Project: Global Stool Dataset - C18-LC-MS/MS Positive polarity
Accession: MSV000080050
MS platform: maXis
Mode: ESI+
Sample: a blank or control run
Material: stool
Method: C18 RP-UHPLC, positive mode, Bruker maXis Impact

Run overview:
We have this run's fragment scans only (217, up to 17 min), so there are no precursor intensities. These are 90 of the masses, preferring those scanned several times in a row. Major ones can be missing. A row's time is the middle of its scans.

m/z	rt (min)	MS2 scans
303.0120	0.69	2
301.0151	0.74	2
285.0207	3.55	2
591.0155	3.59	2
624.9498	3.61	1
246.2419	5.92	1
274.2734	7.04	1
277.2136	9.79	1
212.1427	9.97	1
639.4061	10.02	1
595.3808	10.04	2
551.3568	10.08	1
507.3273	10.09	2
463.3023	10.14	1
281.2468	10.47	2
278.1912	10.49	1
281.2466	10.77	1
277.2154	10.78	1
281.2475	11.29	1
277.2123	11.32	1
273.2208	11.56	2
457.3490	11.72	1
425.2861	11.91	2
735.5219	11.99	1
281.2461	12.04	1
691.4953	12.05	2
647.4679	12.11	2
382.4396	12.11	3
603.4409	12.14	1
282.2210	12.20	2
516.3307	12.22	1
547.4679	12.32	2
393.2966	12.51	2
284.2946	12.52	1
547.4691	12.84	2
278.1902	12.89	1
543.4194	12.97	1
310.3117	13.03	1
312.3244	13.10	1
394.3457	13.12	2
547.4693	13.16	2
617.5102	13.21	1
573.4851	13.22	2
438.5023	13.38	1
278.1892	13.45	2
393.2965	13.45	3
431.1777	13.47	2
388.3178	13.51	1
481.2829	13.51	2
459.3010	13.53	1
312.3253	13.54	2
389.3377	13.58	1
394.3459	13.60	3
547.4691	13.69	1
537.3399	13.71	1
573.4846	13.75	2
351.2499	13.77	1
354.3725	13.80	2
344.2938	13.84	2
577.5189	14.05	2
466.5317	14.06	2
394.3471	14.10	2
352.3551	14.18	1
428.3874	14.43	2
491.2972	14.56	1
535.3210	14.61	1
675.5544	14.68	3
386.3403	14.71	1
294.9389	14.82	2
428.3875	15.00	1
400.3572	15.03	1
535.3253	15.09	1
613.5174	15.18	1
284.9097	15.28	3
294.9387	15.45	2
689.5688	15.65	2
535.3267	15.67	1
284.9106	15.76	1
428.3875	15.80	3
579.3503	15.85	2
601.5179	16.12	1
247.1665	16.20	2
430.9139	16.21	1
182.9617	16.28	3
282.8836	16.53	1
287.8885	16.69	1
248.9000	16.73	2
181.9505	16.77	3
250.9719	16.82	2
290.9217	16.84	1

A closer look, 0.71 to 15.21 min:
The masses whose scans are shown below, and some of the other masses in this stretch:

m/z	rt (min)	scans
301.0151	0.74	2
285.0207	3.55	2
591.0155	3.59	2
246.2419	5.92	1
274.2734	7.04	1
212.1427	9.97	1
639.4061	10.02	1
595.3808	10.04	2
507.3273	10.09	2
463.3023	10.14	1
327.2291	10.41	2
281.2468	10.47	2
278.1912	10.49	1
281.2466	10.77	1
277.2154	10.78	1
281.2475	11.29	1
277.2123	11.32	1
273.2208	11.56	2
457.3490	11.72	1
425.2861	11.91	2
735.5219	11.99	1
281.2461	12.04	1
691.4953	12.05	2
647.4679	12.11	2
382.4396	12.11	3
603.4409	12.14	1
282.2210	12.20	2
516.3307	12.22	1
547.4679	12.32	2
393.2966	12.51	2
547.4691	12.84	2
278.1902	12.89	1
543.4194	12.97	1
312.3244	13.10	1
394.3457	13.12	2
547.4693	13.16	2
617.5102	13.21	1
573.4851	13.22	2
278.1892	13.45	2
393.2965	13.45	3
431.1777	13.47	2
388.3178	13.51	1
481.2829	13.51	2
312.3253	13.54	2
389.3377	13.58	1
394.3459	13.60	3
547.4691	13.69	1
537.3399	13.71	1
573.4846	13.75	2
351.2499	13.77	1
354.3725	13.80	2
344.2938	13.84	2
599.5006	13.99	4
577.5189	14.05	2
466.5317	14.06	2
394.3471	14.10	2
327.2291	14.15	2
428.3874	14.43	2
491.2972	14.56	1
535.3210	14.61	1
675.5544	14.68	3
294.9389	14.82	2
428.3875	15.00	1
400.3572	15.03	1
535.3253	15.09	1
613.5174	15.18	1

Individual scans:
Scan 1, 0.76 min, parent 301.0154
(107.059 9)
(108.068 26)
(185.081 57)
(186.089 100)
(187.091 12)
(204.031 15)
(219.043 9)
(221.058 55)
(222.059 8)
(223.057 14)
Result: Mass differences fit SO3 to 221.058. Ranked ion formulas (unconfirmed): C10H10ClN4O3S+, score 0.11.

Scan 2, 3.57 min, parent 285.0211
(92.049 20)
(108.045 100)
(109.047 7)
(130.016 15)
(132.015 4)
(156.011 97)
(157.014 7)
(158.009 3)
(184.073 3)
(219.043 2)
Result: [M+H]+ of C10H9ClN4O2S: Sulfachloropyridazine, Nc1ccc(S(=O)(=O)Nc2ccc(Cl)nn2)cc1. Confidence 0.90. Class: Benzene and substituted derivatives.
Possible structures for C10H9ClN4O2S [M+H]+ (probability): 90% Sulfachloropyridazine, Nc1ccc(S(=O)(=O)Nc2ccc(Cl)nn2)cc1 | 4% Sulfaclozine, Nc1ccc(S(=O)(=O)Nc2cncc(Cl)n2)cc1 | 6% none of these
Peak formulas, by exact mass: 92.049 C6H6N+ (*c1ccc(N)cc1) | 108.045 C6H6NO+ (C4H4ClN3OS lost) | 130.016 C4H5ClN3+ (*Nc1ccc(Cl)nn1) | 156.011 C6H6NO2S+ (*S(=O)(=O)c1ccc(N)cc1)

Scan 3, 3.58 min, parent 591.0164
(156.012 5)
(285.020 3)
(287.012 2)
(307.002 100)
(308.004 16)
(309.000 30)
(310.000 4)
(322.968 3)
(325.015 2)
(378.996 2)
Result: Comes out with scan 2, and the two masses fit one molecule, C10H9ClN4O2S, as [M+H]+ there and [2M+Na]+ here. That would make the ion C20H18Cl2N8NaO4S2+.

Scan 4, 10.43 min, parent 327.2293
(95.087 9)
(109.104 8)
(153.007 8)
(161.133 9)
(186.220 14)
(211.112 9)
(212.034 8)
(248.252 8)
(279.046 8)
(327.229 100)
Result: Best ion formula, uncertain: C20H32NaO2+. A better scan would help confirm this.

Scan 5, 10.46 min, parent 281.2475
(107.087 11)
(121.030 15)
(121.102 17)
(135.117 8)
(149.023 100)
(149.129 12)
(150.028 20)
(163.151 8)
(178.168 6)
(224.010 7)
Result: Best ion formula, uncertain: C18H33O2+. Much of the strong signal is not assigned to this ion.

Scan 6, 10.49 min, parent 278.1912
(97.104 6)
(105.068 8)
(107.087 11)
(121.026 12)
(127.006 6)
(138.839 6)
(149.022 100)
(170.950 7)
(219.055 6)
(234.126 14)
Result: Best ion formula, uncertain: C20H24N+. A better scan would help confirm this. Much of the strong signal is not assigned to this ion.

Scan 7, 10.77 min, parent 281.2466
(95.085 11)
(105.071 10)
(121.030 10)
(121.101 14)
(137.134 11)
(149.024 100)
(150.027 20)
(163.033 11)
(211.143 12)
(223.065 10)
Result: Best ion formula, uncertain: C18H33O2+. A better scan would help confirm this. Much of the strong signal is not assigned to this ion.

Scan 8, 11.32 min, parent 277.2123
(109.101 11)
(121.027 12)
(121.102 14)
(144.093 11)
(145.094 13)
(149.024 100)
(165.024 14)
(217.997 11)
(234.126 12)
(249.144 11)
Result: No annotation.

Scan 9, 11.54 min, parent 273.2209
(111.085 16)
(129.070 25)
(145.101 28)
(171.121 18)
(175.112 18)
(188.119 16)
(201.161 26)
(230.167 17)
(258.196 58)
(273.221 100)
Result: Composition C19H29O+; not identified further.

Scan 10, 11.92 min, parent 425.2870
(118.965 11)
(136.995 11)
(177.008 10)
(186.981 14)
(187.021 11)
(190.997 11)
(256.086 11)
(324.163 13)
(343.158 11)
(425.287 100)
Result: Best ion formula, uncertain: C22H42NaO6+. Another ion of the same compound would help confirm this.

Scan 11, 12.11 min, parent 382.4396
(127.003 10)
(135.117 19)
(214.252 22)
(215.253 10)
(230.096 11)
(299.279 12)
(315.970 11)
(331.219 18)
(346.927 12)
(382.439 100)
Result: Best ion formula, uncertain: C26H56N+.

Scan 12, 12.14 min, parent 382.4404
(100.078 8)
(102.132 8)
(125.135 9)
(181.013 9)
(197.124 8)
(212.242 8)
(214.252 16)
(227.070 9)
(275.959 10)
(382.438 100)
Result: Best ion formula, uncertain: C26H56N+.

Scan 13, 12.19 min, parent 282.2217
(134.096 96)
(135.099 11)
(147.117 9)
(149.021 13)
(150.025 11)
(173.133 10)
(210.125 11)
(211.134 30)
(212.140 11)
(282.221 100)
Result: C20H28N+; most likely C20H27N as [M+H]+. No structure assigned. Confidence 0.87.
Peak formulas, by exact mass: 134.096 C9H12N+ (C11H16 lost) | 147.117 C11H15+ (C9H13N lost) | 173.133 C13H17+ (C7H11N lost) | 282.221 C20H28N+ precursor

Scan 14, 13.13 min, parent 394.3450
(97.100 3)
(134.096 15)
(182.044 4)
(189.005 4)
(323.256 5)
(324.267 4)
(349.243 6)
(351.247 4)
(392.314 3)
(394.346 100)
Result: Fragments with one fitting formula: 134.096 C9H12N+, 97.100 C7H13+.

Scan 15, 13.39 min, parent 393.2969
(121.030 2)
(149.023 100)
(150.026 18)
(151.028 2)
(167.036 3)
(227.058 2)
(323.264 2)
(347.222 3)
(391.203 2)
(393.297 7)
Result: Best ion formula, uncertain: C24H41O4+. A better scan would help confirm this. Confidence 0.77.
Peak formulas, by exact mass: 149.023 C8H5O3+ | 393.297 C24H41O4+ precursor

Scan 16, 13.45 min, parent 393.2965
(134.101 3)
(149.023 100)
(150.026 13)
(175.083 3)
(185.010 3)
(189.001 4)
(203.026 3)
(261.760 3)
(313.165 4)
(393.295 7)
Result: Best ion formula, uncertain: C24H41O4+. A better scan would help confirm this. Confidence 0.69.
Peak formulas, by exact mass: 149.023 C8H5O3+ | 393.295 C24H41O4+ precursor

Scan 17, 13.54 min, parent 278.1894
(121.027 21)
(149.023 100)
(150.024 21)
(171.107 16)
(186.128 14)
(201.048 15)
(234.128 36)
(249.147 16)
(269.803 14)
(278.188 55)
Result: Best ion formula, uncertain: C20H24N+. A better scan would help confirm this. Much of the strong signal is not assigned to this ion.

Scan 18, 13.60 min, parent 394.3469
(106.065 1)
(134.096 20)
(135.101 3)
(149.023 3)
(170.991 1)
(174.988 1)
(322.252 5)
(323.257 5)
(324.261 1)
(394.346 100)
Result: [M+H]+ of C28H43N; best candidate, uncertain: DODPA, CC(C)(C)CC(C)(C)c1ccc(Nc2ccc(C(C)(C)CC(C)(C)C)cc2)cc1. A better scan would help confirm this. Confidence 0.56.
Possible structures for C28H43N [M+H]+ (probability): 56% DODPA, CC(C)(C)CC(C)(C)c1ccc(Nc2ccc(C(C)(C)CC(C)(C)C)cc2)cc1 | 5% CCC(C)CC(C)(C)c1ccc(Nc2ccc(C(C)(C)CC(C)(C)C)cc2)cc1 | 39% none of these
Peak formulas, by exact mass: 106.065 C7H8N+ | 134.096 C9H12N+ | 322.252 C23H32N+ (C5H12 lost) | 394.346 C28H44N+ precursor

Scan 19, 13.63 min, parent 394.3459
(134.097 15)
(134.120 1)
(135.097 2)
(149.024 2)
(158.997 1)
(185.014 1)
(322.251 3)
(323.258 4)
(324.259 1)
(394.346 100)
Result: [M+H]+ of C28H43N; best candidate, uncertain: DODPA, CC(C)(C)CC(C)(C)c1ccc(Nc2ccc(C(C)(C)CC(C)(C)C)cc2)cc1. Confidence 0.60. Class: Benzene and substituted derivatives.
Possible structures for C28H43N [M+H]+ (probability): 60% DODPA, CC(C)(C)CC(C)(C)c1ccc(Nc2ccc(C(C)(C)CC(C)(C)C)cc2)cc1 | 6% CCC(C)CC(C)(C)c1ccc(Nc2ccc(C(C)(C)CC(C)(C)C)cc2)cc1 | 34% none of these
Peak formulas, by exact mass: 134.097 C9H12N+ | 322.251 C23H32N+ (C5H12 lost) | 394.346 C28H44N+ precursor

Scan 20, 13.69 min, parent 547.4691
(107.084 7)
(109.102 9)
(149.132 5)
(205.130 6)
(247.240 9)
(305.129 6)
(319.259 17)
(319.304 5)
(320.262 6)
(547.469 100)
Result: Fragments with one fitting formula: 149.132 C11H17+, 109.102 C8H13+.

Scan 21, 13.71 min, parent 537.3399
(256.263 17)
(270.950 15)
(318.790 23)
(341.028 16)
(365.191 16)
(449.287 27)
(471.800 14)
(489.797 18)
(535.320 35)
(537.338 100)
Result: Best ion formula, uncertain: C28H50NaO8+.

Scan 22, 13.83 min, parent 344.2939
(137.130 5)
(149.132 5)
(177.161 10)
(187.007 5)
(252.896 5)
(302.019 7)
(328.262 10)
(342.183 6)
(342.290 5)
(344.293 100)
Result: Best ion formula, uncertain: C23H38NO+. A better scan would help confirm this.

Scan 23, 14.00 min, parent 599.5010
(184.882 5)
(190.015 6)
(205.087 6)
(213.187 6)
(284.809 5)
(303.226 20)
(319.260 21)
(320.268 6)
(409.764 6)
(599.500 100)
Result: Composition C37H68NaO4+; not identified further. Another ion of the same compound would help confirm this.

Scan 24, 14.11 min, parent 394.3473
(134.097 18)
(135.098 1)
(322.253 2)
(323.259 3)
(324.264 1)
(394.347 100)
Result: [M+H]+ of C28H43N, probably DODPA, CC(C)(C)CC(C)(C)c1ccc(Nc2ccc(C(C)(C)CC(C)(C)C)cc2)cc1. Confidence 0.71. Class: Benzene and substituted derivatives.
Possible structures for C28H43N [M+H]+ (probability): 71% DODPA, CC(C)(C)CC(C)(C)c1ccc(Nc2ccc(C(C)(C)CC(C)(C)C)cc2)cc1 | 12% CCCCCC(C)(C)c1ccc(Nc2ccc(C(C)(C)CCCCC)cc2)cc1 | 4% CCC(C)(C)C(C)(C)c1ccc(Nc2ccc(C(C)(C)C(C)(C)CC)cc2)cc1 | 13% none of these
Peak formulas, by exact mass: 134.097 C9H12N+ | 322.253 C23H32N+ (*C(C)(C)c1ccc(Nc2ccc(C(C)(C)CC(C)(C)C)cc2)cc1) | 394.347 C28H44N+ precursor

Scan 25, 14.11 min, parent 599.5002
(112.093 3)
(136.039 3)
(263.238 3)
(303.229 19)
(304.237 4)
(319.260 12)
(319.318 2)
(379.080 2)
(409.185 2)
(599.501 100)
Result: Composition C37H68NaO4+; not identified further. Another ion of the same compound would help confirm this.

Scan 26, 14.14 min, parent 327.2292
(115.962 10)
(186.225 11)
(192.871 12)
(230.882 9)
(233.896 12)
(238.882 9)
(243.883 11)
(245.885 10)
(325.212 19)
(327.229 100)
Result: Best ion formula, uncertain: C22H31O2+. A better scan would help confirm this.

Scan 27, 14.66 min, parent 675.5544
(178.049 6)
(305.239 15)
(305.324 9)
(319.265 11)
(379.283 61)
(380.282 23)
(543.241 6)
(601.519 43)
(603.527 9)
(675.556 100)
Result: C42H75O6+; most likely C42H74O6 as [M+H]+. No structure assigned. Confidence 0.79.
Possible structures for C42H74O6 [M+H]+ (probability): 38% CCCCCCCCC=CCCCCCCCC(=O)OC1COC2C(OC(=O)CCCCCCCC=CCCCCCCCC)COC12 | 62% none of these
Peak formulas, by exact mass: 379.283 C23H39O4+ | 601.519 C39H69O4+ (C3H6O2 lost) | 675.556 C42H75O6+ precursor

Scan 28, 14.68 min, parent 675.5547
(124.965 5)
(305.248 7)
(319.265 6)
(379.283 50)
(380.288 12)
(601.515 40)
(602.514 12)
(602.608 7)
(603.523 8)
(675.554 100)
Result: Best ion formula, uncertain: C42H75O6+. Confidence 0.63.
Peak formulas, by exact mass: 305.248 C20H33O2+ | 379.283 C23H39O4+ | 601.515 C39H69O4+ (C3H6O2 lost) | 675.554 C42H75O6+ precursor

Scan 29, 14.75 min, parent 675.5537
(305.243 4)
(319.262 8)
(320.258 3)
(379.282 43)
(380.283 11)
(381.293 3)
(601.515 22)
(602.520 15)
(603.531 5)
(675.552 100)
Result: Best ion formula, uncertain: C42H75O6+. Confidence 0.60.
Peak formulas, by exact mass: 319.262 C21H35O2+ | 379.282 C23H39O4+ | 601.515 C39H69O4+ (C3H6O2 lost) | 603.531 C39H71O4+ (C3H4O2 lost) | 675.552 C42H75O6+ precursor

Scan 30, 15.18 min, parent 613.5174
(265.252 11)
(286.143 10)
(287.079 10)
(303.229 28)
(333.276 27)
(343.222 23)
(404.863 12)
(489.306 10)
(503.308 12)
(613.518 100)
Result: Best ion formula, uncertain: C40H69O4+.

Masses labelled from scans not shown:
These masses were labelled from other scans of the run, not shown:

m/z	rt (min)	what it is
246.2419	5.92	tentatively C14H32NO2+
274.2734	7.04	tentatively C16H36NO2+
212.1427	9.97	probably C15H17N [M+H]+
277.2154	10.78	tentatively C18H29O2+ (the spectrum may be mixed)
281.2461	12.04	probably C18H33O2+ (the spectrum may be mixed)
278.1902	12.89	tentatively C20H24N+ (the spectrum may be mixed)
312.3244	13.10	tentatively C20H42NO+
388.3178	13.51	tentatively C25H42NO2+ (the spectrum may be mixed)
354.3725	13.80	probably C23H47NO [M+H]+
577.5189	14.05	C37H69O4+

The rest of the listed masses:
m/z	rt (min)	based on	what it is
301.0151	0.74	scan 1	unassigned
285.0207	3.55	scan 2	Sulfachloropyridazine, C10H9ClN4O2S [M+H]+, often an added standard
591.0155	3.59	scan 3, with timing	probably [2M+Na]+ of the molecule that gives 285.0207 (Sulfachloropyridazine), often an added standard
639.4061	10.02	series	probably a PEG-type polymer or detergent, in a series 44.026 Da apart in neutral mass
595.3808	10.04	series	probably a PEG-type polymer or detergent, in a series 44.026 Da apart in neutral mass
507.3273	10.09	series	probably a PEG-type polymer or detergent, in a series 44.026 Da apart in neutral mass
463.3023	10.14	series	probably a PEG-type polymer or detergent, in a series 44.026 Da apart in neutral mass
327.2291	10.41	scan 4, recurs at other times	tentatively C20H32NaO2+ (perhaps background, or a peak's tail)
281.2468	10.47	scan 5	tentatively C18H33O2+ (the spectrum may be mixed)
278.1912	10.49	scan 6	tentatively C20H24N+ (the spectrum may be mixed)
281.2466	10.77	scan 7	tentatively C18H33O2+ (the spectrum may be mixed)
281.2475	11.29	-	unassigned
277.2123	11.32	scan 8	unassigned
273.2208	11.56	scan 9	probably C19H29O+
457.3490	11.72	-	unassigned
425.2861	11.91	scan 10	tentatively C22H42NaO6+
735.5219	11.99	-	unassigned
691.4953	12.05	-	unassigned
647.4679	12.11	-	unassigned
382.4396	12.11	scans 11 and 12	tentatively C26H56N+
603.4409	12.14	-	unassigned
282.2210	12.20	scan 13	probably C20H27N [M+H]+
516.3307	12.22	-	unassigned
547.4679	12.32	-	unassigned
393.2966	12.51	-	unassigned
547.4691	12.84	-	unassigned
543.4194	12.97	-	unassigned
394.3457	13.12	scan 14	unassigned
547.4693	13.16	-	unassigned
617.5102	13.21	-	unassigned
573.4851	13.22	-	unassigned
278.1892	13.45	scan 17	tentatively C20H24N+ (the spectrum may be mixed)
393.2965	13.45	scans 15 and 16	tentatively C24H41O4+
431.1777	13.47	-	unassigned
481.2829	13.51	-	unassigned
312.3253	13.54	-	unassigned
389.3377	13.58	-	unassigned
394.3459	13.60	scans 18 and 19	tentatively DODPA, C28H43N [M+H]+, usually a lab contaminant
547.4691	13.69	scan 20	unassigned
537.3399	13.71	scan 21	tentatively C28H50NaO8+
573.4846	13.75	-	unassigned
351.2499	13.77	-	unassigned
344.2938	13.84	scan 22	tentatively C23H38NO+
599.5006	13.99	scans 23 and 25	probably C37H68NaO4+
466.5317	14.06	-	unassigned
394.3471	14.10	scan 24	likely DODPA, C28H43N [M+H]+, usually a lab contaminant
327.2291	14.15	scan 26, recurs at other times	tentatively C22H31O2+ (perhaps background, or a peak's tail)
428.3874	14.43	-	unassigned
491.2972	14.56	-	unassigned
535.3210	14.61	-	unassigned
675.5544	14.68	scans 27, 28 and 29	probably C42H74O6 [M+H]+
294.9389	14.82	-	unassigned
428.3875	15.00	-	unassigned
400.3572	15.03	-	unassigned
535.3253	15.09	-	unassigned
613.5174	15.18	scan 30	tentatively C40H69O4+

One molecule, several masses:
- At 3.55 min, 2 masses probably come from one molecule, Sulfachloropyridazine (C10H9ClN4O2S), often an added standard: 285.0207 [M+H]+ and 591.0155 [2M+Na]+.